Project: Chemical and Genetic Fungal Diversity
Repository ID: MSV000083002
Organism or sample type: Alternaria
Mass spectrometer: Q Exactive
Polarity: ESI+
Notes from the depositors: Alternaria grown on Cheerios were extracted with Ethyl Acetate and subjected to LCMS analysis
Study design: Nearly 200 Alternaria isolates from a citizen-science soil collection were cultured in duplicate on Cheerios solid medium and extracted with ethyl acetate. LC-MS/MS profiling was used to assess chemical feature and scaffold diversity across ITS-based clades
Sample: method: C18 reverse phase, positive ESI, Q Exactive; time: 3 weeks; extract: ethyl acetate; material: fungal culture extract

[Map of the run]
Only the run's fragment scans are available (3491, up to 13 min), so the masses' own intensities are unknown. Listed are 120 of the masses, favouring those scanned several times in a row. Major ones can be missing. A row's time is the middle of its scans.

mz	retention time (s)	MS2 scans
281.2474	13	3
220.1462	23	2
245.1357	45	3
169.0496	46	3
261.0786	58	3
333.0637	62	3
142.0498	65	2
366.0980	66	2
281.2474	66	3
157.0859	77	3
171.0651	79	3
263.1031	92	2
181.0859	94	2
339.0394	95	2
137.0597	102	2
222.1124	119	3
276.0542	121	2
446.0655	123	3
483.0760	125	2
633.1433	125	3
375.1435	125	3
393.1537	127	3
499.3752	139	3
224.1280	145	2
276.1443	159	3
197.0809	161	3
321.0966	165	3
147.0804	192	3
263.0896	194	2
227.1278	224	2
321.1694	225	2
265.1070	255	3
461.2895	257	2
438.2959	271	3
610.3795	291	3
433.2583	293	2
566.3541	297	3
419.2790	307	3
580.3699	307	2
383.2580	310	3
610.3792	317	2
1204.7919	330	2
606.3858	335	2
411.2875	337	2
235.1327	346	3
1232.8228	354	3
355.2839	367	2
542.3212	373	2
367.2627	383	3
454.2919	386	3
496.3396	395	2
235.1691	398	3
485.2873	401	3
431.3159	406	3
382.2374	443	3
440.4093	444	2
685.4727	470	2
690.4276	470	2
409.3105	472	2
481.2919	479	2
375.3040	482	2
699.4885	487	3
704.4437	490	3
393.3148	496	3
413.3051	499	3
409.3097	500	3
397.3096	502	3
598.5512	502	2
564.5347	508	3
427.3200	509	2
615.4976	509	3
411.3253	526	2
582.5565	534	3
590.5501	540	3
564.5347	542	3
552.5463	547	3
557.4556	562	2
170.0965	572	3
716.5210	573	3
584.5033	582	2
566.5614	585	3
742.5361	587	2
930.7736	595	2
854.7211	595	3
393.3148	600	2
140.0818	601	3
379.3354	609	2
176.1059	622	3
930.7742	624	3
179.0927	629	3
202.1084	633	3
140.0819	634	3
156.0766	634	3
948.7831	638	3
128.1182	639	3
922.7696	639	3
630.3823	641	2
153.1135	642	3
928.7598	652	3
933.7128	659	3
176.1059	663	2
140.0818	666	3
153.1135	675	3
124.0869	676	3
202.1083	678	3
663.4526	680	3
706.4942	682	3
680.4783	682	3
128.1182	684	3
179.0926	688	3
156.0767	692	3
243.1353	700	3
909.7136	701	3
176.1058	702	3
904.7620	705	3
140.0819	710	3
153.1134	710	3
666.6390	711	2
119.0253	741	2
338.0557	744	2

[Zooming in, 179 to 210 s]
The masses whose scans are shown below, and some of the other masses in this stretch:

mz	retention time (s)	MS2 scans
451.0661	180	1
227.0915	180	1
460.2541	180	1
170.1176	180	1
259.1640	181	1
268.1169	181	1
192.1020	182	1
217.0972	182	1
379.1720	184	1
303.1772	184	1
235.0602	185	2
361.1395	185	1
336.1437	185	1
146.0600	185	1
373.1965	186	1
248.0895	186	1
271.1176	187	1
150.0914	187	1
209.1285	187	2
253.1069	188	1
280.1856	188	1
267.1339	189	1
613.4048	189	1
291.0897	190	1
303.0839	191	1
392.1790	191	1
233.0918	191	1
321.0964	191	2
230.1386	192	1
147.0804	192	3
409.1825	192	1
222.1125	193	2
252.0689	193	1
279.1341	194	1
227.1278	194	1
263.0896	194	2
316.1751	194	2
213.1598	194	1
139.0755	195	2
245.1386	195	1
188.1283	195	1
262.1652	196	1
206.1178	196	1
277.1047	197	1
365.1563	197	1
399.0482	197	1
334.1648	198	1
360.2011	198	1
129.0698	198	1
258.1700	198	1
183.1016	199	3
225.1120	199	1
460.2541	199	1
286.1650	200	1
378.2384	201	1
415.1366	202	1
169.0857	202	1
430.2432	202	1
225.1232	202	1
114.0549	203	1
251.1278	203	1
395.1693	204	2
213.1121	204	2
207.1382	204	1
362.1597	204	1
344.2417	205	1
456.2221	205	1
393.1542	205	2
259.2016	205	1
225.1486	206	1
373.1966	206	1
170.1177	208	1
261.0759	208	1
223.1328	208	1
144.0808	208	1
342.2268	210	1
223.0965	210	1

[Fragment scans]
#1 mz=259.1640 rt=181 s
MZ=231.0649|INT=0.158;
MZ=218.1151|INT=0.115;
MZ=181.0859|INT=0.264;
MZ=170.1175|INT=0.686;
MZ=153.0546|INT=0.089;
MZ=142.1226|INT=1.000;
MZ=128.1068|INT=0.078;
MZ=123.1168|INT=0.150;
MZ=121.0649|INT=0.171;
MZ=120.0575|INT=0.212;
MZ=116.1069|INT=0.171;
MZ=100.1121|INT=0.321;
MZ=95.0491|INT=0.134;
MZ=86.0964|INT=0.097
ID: Low-mass fragments fit 170.1175 C9H16NO2+, 142.1226 C8H16NO+, 128.1068 C7H14NO+, 123.1168 C9H15+, 116.1069 C6H14NO+, 100.1121 C6H14N+, 95.0491 C6H7O+, 86.0964 C5H12N+.

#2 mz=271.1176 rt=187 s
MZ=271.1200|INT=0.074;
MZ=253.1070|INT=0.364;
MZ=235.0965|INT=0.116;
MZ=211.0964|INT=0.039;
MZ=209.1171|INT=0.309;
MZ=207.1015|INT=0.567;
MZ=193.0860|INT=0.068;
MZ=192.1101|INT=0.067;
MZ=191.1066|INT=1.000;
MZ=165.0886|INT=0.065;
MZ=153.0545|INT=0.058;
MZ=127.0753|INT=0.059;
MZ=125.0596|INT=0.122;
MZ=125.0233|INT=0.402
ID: Ion formula C13H19O6+; adduct and structure open.
Peak assignments:
- 125.0233 C6H5O3+
- 125.0596 C7H9O2+
- 127.0753 C7H11O2+
- 153.0545 C8H9O3+
- 191.1066 C12H15O2+
- 193.0860 C11H13O3+
- 207.1015 C12H15O3+
- 209.1171 C12H17O3+
- 235.0965 C13H15O4+
- 253.1070 C13H17O5+
- 271.1200 C13H19O6+ precursor

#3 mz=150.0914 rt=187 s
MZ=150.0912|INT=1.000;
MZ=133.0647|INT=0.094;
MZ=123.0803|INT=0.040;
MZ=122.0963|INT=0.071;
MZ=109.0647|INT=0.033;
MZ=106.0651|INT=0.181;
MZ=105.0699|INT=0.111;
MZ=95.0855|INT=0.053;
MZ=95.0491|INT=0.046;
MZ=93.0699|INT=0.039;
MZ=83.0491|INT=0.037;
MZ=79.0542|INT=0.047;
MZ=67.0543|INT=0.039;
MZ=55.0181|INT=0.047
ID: Ion formula C9H12NO+; adduct and structure open.
Peak assignments:
- 55.0181 C3H3O+
- 67.0543 C5H7+
- 79.0542 C6H7+
- 83.0491 C5H7O+
- 93.0699 C7H9+
- 95.0491 C6H7O+
- 95.0855 C7H11+
- 105.0699 C8H9+
- 106.0651 C7H8N+
- 109.0647 C7H9O+
- 122.0963 C8H12N+
- 123.0803 C8H11O+
- 133.0647 C9H9O+
- 150.0912 C9H12NO+ precursor

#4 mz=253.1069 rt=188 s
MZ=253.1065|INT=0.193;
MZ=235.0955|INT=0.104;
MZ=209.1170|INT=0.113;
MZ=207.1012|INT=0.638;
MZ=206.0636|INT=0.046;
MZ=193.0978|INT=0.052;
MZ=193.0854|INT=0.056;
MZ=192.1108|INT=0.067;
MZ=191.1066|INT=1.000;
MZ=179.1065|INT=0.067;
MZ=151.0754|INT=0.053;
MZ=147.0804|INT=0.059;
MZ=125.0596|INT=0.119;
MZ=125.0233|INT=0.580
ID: Ion formula C13H17O5+; adduct and structure open.
Peak assignments:
- 125.0233 C6H5O3+
- 125.0596 C7H9O2+
- 147.0804 C10H11O+
- 151.0754 C9H11O2+
- 179.1065 C11H15O2+
- 191.1066 C12H15O2+
- 193.0854 C11H13O3+
- 207.1012 C12H15O3+
- 209.1170 C12H17O3+
- 235.0955 C13H15O4+
- 253.1065 C13H17O5+ precursor

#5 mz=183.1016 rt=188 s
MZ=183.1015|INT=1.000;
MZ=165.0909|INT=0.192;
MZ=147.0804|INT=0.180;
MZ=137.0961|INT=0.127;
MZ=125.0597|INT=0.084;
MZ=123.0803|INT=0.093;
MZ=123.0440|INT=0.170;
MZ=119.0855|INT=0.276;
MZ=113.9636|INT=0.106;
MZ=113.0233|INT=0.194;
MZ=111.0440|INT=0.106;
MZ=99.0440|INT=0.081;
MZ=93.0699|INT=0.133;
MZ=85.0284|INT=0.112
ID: Ion formula C10H15O3+; adduct and structure open.
Peak assignments:
- 85.0284 C4H5O2+
- 93.0699 C7H9+
- 99.0440 C5H7O2+
- 111.0440 C6H7O2+
- 113.0233 C5H5O3+
- 119.0855 C9H11+
- 123.0440 C7H7O2+
- 123.0803 C8H11O+
- 125.0597 C7H9O2+
- 137.0961 C9H13O+
- 147.0804 C10H11O+
- 165.0909 C10H13O2+
- 183.1015 C10H15O3+ precursor

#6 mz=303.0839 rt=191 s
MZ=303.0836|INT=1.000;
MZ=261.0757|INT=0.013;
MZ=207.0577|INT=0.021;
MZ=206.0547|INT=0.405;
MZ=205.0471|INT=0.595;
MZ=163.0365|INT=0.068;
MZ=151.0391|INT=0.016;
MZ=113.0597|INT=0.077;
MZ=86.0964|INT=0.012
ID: Likely formula C14H16O6 ([M+Na]+, ion C14H16NaO6+).
Peak assignments:
- 113.0597 C6H9O2+
- 163.0365 C7H8NaO3+
- 205.0471 C9H10NaO4+
- 206.0547 C9H11NaO4+•
- 303.0836 C14H16NaO6+ precursor
Possible structures for C14H16O6 [M+Na]+ (probability):
- COc1cc(C(C)(O)C2OC(=O)C=C2C)oc(=O)c1C (in silico) 14%
- COC1=CC(=O)OC2(C)C1C1C(OC)=CC(=O)OC12C 4%
- something else 82%

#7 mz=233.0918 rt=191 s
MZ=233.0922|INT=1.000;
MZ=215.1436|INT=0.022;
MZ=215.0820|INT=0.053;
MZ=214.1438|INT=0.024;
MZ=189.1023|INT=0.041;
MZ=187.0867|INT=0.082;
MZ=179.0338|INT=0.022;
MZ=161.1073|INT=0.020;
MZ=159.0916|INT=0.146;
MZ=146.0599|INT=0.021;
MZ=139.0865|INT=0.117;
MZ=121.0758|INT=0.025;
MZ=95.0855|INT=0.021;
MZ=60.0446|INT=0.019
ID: Likely formula C12H12N2O3 ([M+H]+, ion C12H13N2O3+).
Peak assignments:
- 60.0446 C2H6NO+
- 121.0758 C7H9N2+
- 146.0599 C9H8NO+
- 159.0916 C10H11N2+
- 161.1073 C10H13N2+
- 187.0867 C11H11N2O+
- 189.1023 C11H13N2O+
- 215.0820 C12H11N2O2+
- 233.0922 C12H13N2O3+ precursor

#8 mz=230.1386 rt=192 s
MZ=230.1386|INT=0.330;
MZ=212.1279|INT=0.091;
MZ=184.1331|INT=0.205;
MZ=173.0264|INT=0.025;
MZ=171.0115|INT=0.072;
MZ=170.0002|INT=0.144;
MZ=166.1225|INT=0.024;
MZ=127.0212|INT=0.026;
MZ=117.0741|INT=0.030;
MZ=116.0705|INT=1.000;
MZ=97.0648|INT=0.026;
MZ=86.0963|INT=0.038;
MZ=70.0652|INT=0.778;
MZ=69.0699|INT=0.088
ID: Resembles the [M+H]+ spectrum of 3-hydroxydecanoyl proline (CCCCCCCC(O)CC(=O)N1CCCC1C(=O)O, m/z 286.2013); the precursor differs by -C4H8. Likely C11H19NO4, observed as [M+H]+. Reads as C4H8 fewer (shorter chain). The scaffold is a hypothesis.
Peak assignments:
- 69.0699 C5H9+
- 70.0652 C4H8N+
- 97.0648 C6H9O+
- 116.0705 C5H10NO2+
- 166.1225 C10H16NO+
- 184.1331 C10H18NO2+
- 212.1279 C11H18NO3+
- 230.1386 C11H20NO4+ precursor

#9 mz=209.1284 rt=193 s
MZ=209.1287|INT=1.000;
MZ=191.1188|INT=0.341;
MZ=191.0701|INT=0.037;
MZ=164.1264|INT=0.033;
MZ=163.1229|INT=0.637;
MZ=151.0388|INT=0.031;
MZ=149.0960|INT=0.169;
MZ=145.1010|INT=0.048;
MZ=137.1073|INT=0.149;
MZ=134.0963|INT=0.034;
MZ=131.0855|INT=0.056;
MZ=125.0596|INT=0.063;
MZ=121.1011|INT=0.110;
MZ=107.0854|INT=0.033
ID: Ion formula C11H17N2O2+; adduct and structure open.
Peak assignments:
- 107.0854 C8H11+
- 121.1011 C9H13+
- 125.0596 C7H9O2+
- 131.0855 C10H11+
- 134.0963 C9H12N+
- 137.1073 C8H13N2+
- 149.0960 C10H13O+
- 163.1229 C10H15N2+
- 191.1188 C11H15N2O+
- 209.1287 C11H17N2O2+ precursor

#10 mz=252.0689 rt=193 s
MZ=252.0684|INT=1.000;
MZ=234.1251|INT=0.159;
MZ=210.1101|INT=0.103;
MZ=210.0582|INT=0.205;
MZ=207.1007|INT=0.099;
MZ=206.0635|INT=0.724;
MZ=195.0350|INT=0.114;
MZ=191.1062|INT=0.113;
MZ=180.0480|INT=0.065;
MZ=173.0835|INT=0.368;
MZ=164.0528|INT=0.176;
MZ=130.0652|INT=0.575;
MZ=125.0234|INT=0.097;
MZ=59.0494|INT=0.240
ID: Likely formula C12H13NO3S ([M+H]+, ion C12H14NO3S+).
Peak assignments:
- 59.0494 C3H7O+
- 125.0234 C6H5O3+
- 130.0652 C9H8N+
- 164.0528 C9H10NS+
- 173.0835 C11H11NO+•
- 180.0480 C9H10NOS+
- 195.0350 C9H9NO2S+•
- 206.0635 C11H12NOS+
- 210.0582 C10H12NO2S+
- 252.0684 C12H14NO3S+ precursor

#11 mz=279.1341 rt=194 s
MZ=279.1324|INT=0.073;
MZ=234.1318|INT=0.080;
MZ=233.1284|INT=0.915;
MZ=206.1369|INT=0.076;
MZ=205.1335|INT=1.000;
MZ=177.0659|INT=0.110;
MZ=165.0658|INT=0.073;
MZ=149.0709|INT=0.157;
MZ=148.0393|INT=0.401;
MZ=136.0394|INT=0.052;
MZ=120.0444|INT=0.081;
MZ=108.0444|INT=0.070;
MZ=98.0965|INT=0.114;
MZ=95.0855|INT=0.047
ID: Tentative composition C14H19N2O4+.
Peak assignments:
- 95.0855 C7H11+
- 98.0965 C6H12N+
- 108.0444 C6H6NO+
- 120.0444 C7H6NO+
- 136.0394 C7H6NO2+
- 148.0393 C8H6NO2+
- 149.0709 C8H9N2O+
- 165.0658 C8H9N2O2+
- 177.0659 C9H9N2O2+
- 205.1335 C12H17N2O+
- 233.1284 C13H17N2O2+
- 279.1324 C14H19N2O4+ precursor

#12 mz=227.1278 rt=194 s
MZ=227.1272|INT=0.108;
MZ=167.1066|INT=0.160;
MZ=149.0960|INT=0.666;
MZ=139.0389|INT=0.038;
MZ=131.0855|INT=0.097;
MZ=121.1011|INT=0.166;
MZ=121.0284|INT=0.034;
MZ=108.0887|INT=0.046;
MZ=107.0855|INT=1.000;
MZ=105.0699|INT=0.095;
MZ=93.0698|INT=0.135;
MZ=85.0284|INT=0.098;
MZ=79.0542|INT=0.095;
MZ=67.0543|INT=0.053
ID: Ion formula C12H19O4+; adduct and structure open.
Peak assignments:
- 67.0543 C5H7+
- 79.0542 C6H7+
- 85.0284 C4H5O2+
- 93.0698 C7H9+
- 105.0699 C8H9+
- 107.0855 C8H11+
- 121.1011 C9H13+
- 131.0855 C10H11+
- 149.0960 C10H13O+
- 167.1066 C10H15O2+
- 227.1272 C12H19O4+ precursor

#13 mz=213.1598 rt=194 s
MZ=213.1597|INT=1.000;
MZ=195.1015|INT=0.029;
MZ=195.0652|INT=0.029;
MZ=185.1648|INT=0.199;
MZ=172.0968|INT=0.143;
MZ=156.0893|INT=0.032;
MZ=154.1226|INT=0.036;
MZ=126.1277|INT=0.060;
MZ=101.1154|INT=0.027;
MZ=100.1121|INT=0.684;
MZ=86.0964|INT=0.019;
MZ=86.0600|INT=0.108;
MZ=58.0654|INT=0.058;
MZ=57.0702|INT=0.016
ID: Likely formula C11H20N2O2 ([M+H]+, ion C11H21N2O2+). Class: Carboxylic acids and derivatives.
Peak assignments:
- 58.0654 C3H8N+
- 86.0600 C4H8NO+
- 100.1121 C6H14N+
- 126.1277 C8H16N+
- 154.1226 C9H16NO+
- 185.1648 C10H21N2O+
- 213.1597 C11H21N2O2+ precursor

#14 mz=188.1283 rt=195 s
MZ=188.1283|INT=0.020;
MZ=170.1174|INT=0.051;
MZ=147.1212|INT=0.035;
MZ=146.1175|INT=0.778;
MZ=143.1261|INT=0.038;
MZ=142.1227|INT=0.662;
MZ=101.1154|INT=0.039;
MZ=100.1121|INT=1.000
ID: Likely formula C9H17NO3 ([M+H]+, ion C9H18NO3+). Class: Carboxylic acids and derivatives.
Peak assignments:
- 100.1121 C6H14N+
- 142.1227 C8H16NO+
- 146.1175 C7H16NO2+
- 170.1174 C9H16NO2+
- 188.1283 C9H18NO3+ precursor
Possible structures for C9H17NO3 [M+H]+ (probability):
- 2-acetamidoheptanoic acid, CCCCCC(NC(C)=O)C(=O)O 32%
- something else 68%

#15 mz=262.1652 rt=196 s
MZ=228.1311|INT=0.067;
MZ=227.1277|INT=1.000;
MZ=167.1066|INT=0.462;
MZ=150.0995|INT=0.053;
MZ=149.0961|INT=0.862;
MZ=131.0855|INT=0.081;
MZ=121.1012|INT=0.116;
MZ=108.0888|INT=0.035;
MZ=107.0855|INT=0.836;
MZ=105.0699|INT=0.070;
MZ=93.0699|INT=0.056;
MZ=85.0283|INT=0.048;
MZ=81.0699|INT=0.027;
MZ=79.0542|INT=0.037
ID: Likely formula C12H20O5 ([M+NH4]+, ion C12H24NO5+).
Peak assignments:
- 85.0283 C4H5O2+
- 93.0699 C7H9+
- 105.0699 C8H9+
- 107.0855 C8H11+
- 121.1012 C9H13+
- 131.0855 C10H11+
- 149.0961 C10H13O+
- 167.1066 C10H15O2+
- 227.1277 C12H19O4+

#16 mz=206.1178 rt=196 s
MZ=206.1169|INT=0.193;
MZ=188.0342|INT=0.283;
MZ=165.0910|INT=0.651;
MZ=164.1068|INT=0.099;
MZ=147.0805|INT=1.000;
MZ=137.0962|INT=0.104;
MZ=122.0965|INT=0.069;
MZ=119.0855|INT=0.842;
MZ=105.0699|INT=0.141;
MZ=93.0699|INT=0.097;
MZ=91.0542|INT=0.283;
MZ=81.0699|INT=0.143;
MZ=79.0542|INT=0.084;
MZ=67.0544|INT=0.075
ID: Ion formula C12H16NO2+; adduct and structure open.
Peak assignments:
- 67.0544 C5H7+
- 79.0542 C6H7+
- 81.0699 C6H9+
- 91.0542 C7H7+
- 93.0699 C7H9+
- 105.0699 C8H9+
- 119.0855 C9H11+
- 122.0965 C8H12N+
- 137.0962 C9H13O+
- 147.0805 C10H11O+
- 164.1068 C10H14NO+
- 165.0910 C10H13O2+
- 206.1169 C12H16NO2+ precursor

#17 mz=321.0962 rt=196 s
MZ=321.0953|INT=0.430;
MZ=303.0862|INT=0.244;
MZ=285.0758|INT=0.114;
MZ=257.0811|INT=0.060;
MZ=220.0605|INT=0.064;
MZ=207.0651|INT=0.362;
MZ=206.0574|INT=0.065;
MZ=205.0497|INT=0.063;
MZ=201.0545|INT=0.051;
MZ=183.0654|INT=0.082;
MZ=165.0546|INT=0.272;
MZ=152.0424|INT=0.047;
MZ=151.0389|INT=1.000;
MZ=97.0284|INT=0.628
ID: Likely formula C16H16O7 ([M+H]+, ion C16H17O7+).
Peak assignments:
- 97.0284 C5H5O2+
- 151.0389 C8H7O3+
- 165.0546 C9H9O3+
- 183.0654 C9H11O4+
- 201.0545 C12H9O3+
- 205.0497 C11H9O4+
- 207.0651 C11H11O4+
- 257.0811 C15H13O4+
- 285.0758 C16H13O5+
- 303.0862 C16H15O6+
- 321.0953 C16H17O7+ precursor

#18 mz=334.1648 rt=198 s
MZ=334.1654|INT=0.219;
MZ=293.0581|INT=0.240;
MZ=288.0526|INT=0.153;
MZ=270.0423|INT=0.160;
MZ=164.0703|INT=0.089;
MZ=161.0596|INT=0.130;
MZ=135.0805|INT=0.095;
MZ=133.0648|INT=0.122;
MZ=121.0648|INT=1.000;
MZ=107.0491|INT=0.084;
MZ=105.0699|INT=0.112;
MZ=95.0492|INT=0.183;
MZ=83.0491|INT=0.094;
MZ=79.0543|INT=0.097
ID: Ion formula C18H24NO5+; adduct and structure open.
Peak assignments:
- 79.0543 C6H7+
- 83.0491 C5H7O+
- 95.0492 C6H7O+
- 105.0699 C8H9+
- 107.0491 C7H7O+
- 121.0648 C8H9O+
- 133.0648 C9H9O+
- 135.0805 C9H11O+
- 161.0596 C10H9O2+
- 164.0703 C9H10NO2+
- 334.1654 C18H24NO5+ precursor

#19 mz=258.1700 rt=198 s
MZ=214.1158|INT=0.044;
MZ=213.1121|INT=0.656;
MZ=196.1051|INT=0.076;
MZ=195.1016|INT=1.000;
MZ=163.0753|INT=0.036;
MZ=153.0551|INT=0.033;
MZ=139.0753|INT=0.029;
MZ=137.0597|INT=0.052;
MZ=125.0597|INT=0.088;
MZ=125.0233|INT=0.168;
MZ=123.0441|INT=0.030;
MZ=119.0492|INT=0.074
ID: Likely formula C13H20O4 ([M+NH4]+, ion C13H24NO4+).
Peak assignments:
- 119.0492 C8H7O+
- 125.0233 C6H5O3+
- 125.0597 C7H9O2+
- 137.0597 C8H9O2+
- 195.1016 C11H15O3+
- 213.1121 C11H17O4+

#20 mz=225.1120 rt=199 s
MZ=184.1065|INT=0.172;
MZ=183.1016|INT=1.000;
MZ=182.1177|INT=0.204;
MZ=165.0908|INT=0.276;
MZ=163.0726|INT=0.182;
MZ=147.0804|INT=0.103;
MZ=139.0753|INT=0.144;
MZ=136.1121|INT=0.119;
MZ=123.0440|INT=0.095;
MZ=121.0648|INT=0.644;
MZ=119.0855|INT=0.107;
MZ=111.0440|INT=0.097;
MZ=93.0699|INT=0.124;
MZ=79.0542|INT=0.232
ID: Likely formula C12H16O4 ([M+H]+, ion C12H17O4+).
Peak assignments:
- 79.0542 C6H7+
- 93.0699 C7H9+
- 111.0440 C6H7O2+
- 119.0855 C9H11+
- 121.0648 C8H9O+
- 123.0440 C7H7O2+
- 139.0753 C8H11O2+
- 147.0804 C10H11O+
- 165.0908 C10H13O2+
- 183.1016 C10H15O3+

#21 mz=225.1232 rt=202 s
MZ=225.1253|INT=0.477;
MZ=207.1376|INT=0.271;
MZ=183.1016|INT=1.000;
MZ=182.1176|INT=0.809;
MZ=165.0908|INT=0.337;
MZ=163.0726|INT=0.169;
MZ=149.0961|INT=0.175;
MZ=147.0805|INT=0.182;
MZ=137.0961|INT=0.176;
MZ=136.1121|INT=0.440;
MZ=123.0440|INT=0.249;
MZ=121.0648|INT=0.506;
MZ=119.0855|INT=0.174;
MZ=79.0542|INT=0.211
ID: Likely formula C11H16N2O3 ([M+H]+, ion C11H17N2O3+).
Peak assignments:
- 79.0542 C6H7+
- 119.0855 C9H11+
- 121.0648 C8H9O+
- 123.0440 C7H7O2+
- 136.1121 C9H14N+
- 137.0961 C9H13O+
- 147.0805 C10H11O+
- 149.0961 C10H13O+
- 165.0908 C10H13O2+
- 182.1176 C10H16NO2+
- 183.1016 C10H15O3+
- 225.1253 C11H17N2O3+ precursor
Possible structures for C11H16N2O3 [M+H]+ (probability):
- Butalbital, C=CCC1(CC(C)C)C(=O)NC(=O)NC1=O 17%
- Talbutal, C=CCC1(C(C)CC)C(=O)NC(=O)NC1=O 4%
- something else 79%

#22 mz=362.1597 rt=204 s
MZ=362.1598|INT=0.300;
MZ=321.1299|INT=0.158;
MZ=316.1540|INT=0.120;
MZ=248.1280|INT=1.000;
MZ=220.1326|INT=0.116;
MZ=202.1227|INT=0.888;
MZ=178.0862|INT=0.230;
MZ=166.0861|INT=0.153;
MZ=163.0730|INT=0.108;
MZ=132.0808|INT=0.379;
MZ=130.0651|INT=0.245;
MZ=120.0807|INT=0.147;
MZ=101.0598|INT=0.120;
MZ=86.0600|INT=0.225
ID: Likely formula C19H23NO6 ([M+H]+, ion C19H24NO6+). Class: Carboxylic acids and derivatives.
Peak assignments:
- 86.0600 C4H8NO+
- 101.0598 C5H9O2+
- 120.0807 C8H10N+
- 130.0651 C9H8N+
- 132.0808 C9H10N+
- 166.0861 C9H12NO2+
- 178.0862 C10H12NO2+
- 202.1227 C13H16NO+
- 220.1326 C13H18NO2+
- 248.1280 C14H18NO3+
- 316.1540 C18H22NO4+
- 362.1598 C19H24NO6+ precursor

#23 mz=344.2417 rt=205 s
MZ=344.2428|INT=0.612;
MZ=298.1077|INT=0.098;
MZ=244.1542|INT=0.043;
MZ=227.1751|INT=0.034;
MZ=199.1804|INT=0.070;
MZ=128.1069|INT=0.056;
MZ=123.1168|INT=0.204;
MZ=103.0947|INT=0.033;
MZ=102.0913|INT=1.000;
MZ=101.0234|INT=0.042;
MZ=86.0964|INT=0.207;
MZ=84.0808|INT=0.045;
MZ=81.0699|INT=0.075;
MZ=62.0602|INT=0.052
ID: Likely formula C18H33NO5 ([M+H]+, ion C18H34NO5+).
Peak assignments:
- 62.0602 C2H8NO+
- 81.0699 C6H9+
- 84.0808 C5H10N+
- 86.0964 C5H12N+
- 101.0234 C4H5O3+
- 102.0913 C5H12NO+
- 123.1168 C9H15+
- 128.1069 C7H14NO+
- 244.1542 C12H22NO4+
- 344.2428 C18H34NO5+ precursor

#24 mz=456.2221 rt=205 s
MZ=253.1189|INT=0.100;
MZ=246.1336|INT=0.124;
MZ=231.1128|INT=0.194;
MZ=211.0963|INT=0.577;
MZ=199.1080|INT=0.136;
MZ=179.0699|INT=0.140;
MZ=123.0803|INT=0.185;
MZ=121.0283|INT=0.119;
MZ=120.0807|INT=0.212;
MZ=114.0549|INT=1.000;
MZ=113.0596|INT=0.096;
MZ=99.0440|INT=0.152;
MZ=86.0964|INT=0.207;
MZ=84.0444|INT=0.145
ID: Tentative composition C22H34NO9+.
Peak assignments:
- 99.0440 C5H7O2+
- 113.0596 C6H9O2+
- 121.0283 C7H5O2+
- 123.0803 C8H11O+
- 179.0699 C10H11O3+
- 211.0963 C11H15O4+
- 246.1336 C11H20NO5+

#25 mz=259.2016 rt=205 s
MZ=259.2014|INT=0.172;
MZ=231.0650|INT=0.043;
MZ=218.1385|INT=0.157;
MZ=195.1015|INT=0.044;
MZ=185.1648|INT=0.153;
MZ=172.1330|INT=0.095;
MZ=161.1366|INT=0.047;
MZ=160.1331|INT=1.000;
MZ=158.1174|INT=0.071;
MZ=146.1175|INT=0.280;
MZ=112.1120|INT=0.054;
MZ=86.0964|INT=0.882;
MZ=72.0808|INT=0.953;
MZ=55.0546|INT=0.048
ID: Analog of H-Leu-Ile-OH (CCC(C)C(NC(=O)C(N)CC(C)C)C(=O)O); mass difference +14.0157, +CH2. Ion C13H27N2O3+, neutral C13H26N2O3. The link is tentative.
Peak assignments:
- 55.0546 C4H7+
- 72.0808 C4H10N+
- 86.0964 C5H12N+
- 146.1175 C7H16NO2+
- 160.1331 C8H18NO2+
- 185.1648 C10H21N2O+
- 259.2014 C13H27N2O3+ precursor

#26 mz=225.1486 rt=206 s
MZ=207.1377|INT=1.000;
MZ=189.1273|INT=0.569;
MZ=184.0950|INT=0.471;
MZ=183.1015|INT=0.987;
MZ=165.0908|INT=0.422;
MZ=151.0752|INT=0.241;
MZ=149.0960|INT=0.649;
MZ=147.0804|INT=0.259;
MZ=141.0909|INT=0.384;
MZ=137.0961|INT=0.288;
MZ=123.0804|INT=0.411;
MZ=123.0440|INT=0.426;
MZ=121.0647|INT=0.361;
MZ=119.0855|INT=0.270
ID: Ion formula C13H21O3+; adduct and structure open.
Peak assignments:
- 119.0855 C9H11+
- 121.0647 C8H9O+
- 123.0440 C7H7O2+
- 123.0804 C8H11O+
- 137.0961 C9H13O+
- 141.0909 C8H13O2+
- 147.0804 C10H11O+
- 149.0960 C10H13O+
- 151.0752 C9H11O2+
- 165.0908 C10H13O2+
- 183.1015 C10H15O3+
- 189.1273 C13H17O+
- 207.1377 C13H19O2+

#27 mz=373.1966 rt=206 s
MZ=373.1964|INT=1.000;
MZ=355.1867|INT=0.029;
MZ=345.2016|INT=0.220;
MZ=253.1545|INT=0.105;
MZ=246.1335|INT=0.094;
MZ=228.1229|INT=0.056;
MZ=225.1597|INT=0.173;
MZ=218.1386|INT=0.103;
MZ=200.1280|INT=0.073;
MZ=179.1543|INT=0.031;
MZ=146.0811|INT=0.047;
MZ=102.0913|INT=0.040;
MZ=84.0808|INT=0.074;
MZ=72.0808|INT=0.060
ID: Likely formula C17H28N2O7 ([M+H]+, ion C17H29N2O7+).
Peak assignments:
- 72.0808 C4H10N+
- 84.0808 C5H10N+
- 102.0913 C5H12NO+
- 146.0811 C6H12NO3+
- 179.1543 C11H19N2+
- 200.1280 C10H18NO3+
- 218.1386 C10H20NO4+
- 225.1597 C12H21N2O2+
- 228.1229 C11H18NO4+
- 246.1335 C11H20NO5+
- 253.1545 C13H21N2O3+
- 345.2016 C16H29N2O6+
- 355.1867 C17H27N2O6+
- 373.1964 C17H29N2O7+ precursor

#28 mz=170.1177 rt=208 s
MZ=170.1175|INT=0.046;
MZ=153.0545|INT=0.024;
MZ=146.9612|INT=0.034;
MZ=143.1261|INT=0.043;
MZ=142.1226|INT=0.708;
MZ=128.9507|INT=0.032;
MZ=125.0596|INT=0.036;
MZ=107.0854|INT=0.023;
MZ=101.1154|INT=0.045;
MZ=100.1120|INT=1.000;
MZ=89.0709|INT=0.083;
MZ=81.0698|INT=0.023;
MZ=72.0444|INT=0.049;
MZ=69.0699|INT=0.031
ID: Ion formula C9H16NO2+; adduct and structure open.
Peak assignments:
- 72.0444 C3H6NO+
- 100.1120 C6H14N+
- 142.1226 C8H16NO+
- 170.1175 C9H16NO2+ precursor

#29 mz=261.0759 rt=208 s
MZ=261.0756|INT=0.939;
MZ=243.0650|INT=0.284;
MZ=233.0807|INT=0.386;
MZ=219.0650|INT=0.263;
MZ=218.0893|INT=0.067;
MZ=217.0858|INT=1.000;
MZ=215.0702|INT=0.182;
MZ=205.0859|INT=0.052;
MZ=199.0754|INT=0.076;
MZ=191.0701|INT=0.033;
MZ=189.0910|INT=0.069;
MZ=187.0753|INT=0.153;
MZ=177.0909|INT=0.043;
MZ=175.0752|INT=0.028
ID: Ion formula C14H13O5+; adduct and structure open.
Peak assignments:
- 177.0909 C11H13O2+
- 187.0753 C12H11O2+
- 189.0910 C12H13O2+
- 199.0754 C13H11O2+
- 205.0859 C12H13O3+
- 215.0702 C13H11O3+
- 217.0858 C13H13O3+
- 219.0650 C12H11O4+
- 233.0807 C13H13O4+
- 243.0650 C14H11O4+
- 261.0756 C14H13O5+ precursor

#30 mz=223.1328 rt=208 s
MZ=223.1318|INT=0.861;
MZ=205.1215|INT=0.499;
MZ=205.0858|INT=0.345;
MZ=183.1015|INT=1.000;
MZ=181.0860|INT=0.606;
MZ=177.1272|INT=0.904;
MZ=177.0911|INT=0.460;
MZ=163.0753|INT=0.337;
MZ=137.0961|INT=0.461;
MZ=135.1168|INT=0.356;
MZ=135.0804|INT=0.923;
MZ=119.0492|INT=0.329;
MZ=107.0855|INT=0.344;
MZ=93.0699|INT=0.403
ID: Ion formula C13H19O3+; adduct and structure open.
Peak assignments:
- 93.0699 C7H9+
- 107.0855 C8H11+
- 119.0492 C8H7O+
- 135.0804 C9H11O+
- 135.1168 C10H15+
- 137.0961 C9H13O+
- 163.0753 C10H11O2+
- 177.0911 C11H13O2+
- 177.1272 C12H17O+
- 181.0860 C10H13O3+
- 183.1015 C10H15O3+
- 205.1215 C13H17O2+
- 223.1318 C13H19O3+ precursor

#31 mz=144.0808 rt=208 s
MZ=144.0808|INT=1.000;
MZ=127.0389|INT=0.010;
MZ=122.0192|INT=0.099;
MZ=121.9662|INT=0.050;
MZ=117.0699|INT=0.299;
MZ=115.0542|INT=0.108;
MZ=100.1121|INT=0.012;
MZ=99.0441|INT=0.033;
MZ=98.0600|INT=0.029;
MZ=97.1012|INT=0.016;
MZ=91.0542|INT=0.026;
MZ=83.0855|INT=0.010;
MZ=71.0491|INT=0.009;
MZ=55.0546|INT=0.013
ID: Ion formula C10H10N+; adduct and structure open.
Peak assignments:
- 55.0546 C4H7+
- 91.0542 C7H7+
- 115.0542 C9H7+
- 117.0699 C9H9+
- 144.0808 C10H10N+ precursor

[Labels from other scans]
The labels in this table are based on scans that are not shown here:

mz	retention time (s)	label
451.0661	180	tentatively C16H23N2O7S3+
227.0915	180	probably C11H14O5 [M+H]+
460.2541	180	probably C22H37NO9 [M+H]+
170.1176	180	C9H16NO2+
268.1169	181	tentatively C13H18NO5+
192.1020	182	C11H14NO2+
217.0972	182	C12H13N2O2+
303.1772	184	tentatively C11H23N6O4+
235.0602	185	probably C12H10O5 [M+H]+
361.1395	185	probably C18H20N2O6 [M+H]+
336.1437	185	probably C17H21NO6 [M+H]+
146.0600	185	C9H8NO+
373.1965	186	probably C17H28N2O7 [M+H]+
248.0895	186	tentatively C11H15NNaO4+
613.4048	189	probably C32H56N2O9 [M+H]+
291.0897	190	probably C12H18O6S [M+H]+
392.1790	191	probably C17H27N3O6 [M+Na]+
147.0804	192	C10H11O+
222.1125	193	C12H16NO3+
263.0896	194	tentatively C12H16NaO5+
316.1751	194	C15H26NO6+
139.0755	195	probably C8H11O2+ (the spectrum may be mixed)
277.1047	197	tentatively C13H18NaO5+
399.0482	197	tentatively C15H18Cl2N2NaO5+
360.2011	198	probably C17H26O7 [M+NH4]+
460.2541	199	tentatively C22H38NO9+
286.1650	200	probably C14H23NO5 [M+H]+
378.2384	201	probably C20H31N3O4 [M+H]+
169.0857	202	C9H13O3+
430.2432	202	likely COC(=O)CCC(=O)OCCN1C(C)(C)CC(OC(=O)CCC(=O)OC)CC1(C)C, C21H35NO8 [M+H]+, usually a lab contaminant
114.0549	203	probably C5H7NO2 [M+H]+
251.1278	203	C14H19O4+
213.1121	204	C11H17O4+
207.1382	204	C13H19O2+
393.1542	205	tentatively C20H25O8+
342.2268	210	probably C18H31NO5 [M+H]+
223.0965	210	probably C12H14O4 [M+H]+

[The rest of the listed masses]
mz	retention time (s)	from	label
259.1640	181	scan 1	unlabelled
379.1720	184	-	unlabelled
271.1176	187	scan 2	C13H19O6+
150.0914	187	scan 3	C9H12NO+
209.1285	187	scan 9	C11H17N2O2+
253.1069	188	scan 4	C13H17O5+
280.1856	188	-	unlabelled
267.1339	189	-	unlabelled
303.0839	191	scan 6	probably C14H16O6 [M+Na]+
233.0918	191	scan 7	probably C12H12N2O3 [M+H]+
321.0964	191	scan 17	probably C16H16O7 [M+H]+
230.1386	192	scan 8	probably C11H19NO4 [M+H]+
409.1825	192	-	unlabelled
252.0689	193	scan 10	probably C12H13NO3S [M+H]+
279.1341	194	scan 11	tentatively C14H19N2O4+
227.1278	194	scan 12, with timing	probably [M+H-H2O]+ of the molecule that gives 262.1652 (C12H20O5)
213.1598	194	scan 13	probably C11H20N2O2 [M+H]+
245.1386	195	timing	probably [M+H]+ of the molecule that gives 262.1652 (C12H20O5)
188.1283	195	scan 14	probably C9H17NO3 [M+H]+
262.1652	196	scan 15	probably C12H20O5 [M+NH4]+
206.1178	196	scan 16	C12H16NO2+
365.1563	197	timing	probably [M+Na]+ of the molecule that gives 360.2011 (C17H26O7)
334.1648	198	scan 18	C18H24NO5+
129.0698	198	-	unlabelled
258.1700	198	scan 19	probably C13H20O4 [M+NH4]+
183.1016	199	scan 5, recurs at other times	C10H15O3+ (perhaps background, or a peak's tail)
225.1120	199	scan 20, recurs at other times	probably C12H16O4 [M+H]+ (perhaps background, or a peak's tail)
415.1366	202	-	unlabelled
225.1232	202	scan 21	probably C11H16N2O3 [M+H]+
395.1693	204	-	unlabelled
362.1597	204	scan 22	probably C19H23NO6 [M+H]+
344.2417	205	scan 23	probably C18H33NO5 [M+H]+
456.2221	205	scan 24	tentatively C22H34NO9+
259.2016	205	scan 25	C13H27N2O3+
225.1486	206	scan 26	C13H21O3+
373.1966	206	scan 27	probably C17H28N2O7 [M+H]+
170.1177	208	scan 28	C9H16NO2+
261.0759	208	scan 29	C14H13O5+
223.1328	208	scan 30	C13H19O3+
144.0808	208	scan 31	C10H10N+

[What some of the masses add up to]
- At 196 s, 3 masses probably come from one molecule, C12H20O5: 262.1652 [M+NH4]+, 245.1386 [M+H]+ and 227.1278 [M+H-H2O]+.
- At 198 s, 2 masses probably come from one molecule, C17H26O7: 360.2011 [M+NH4]+ and 365.1563 [M+Na]+.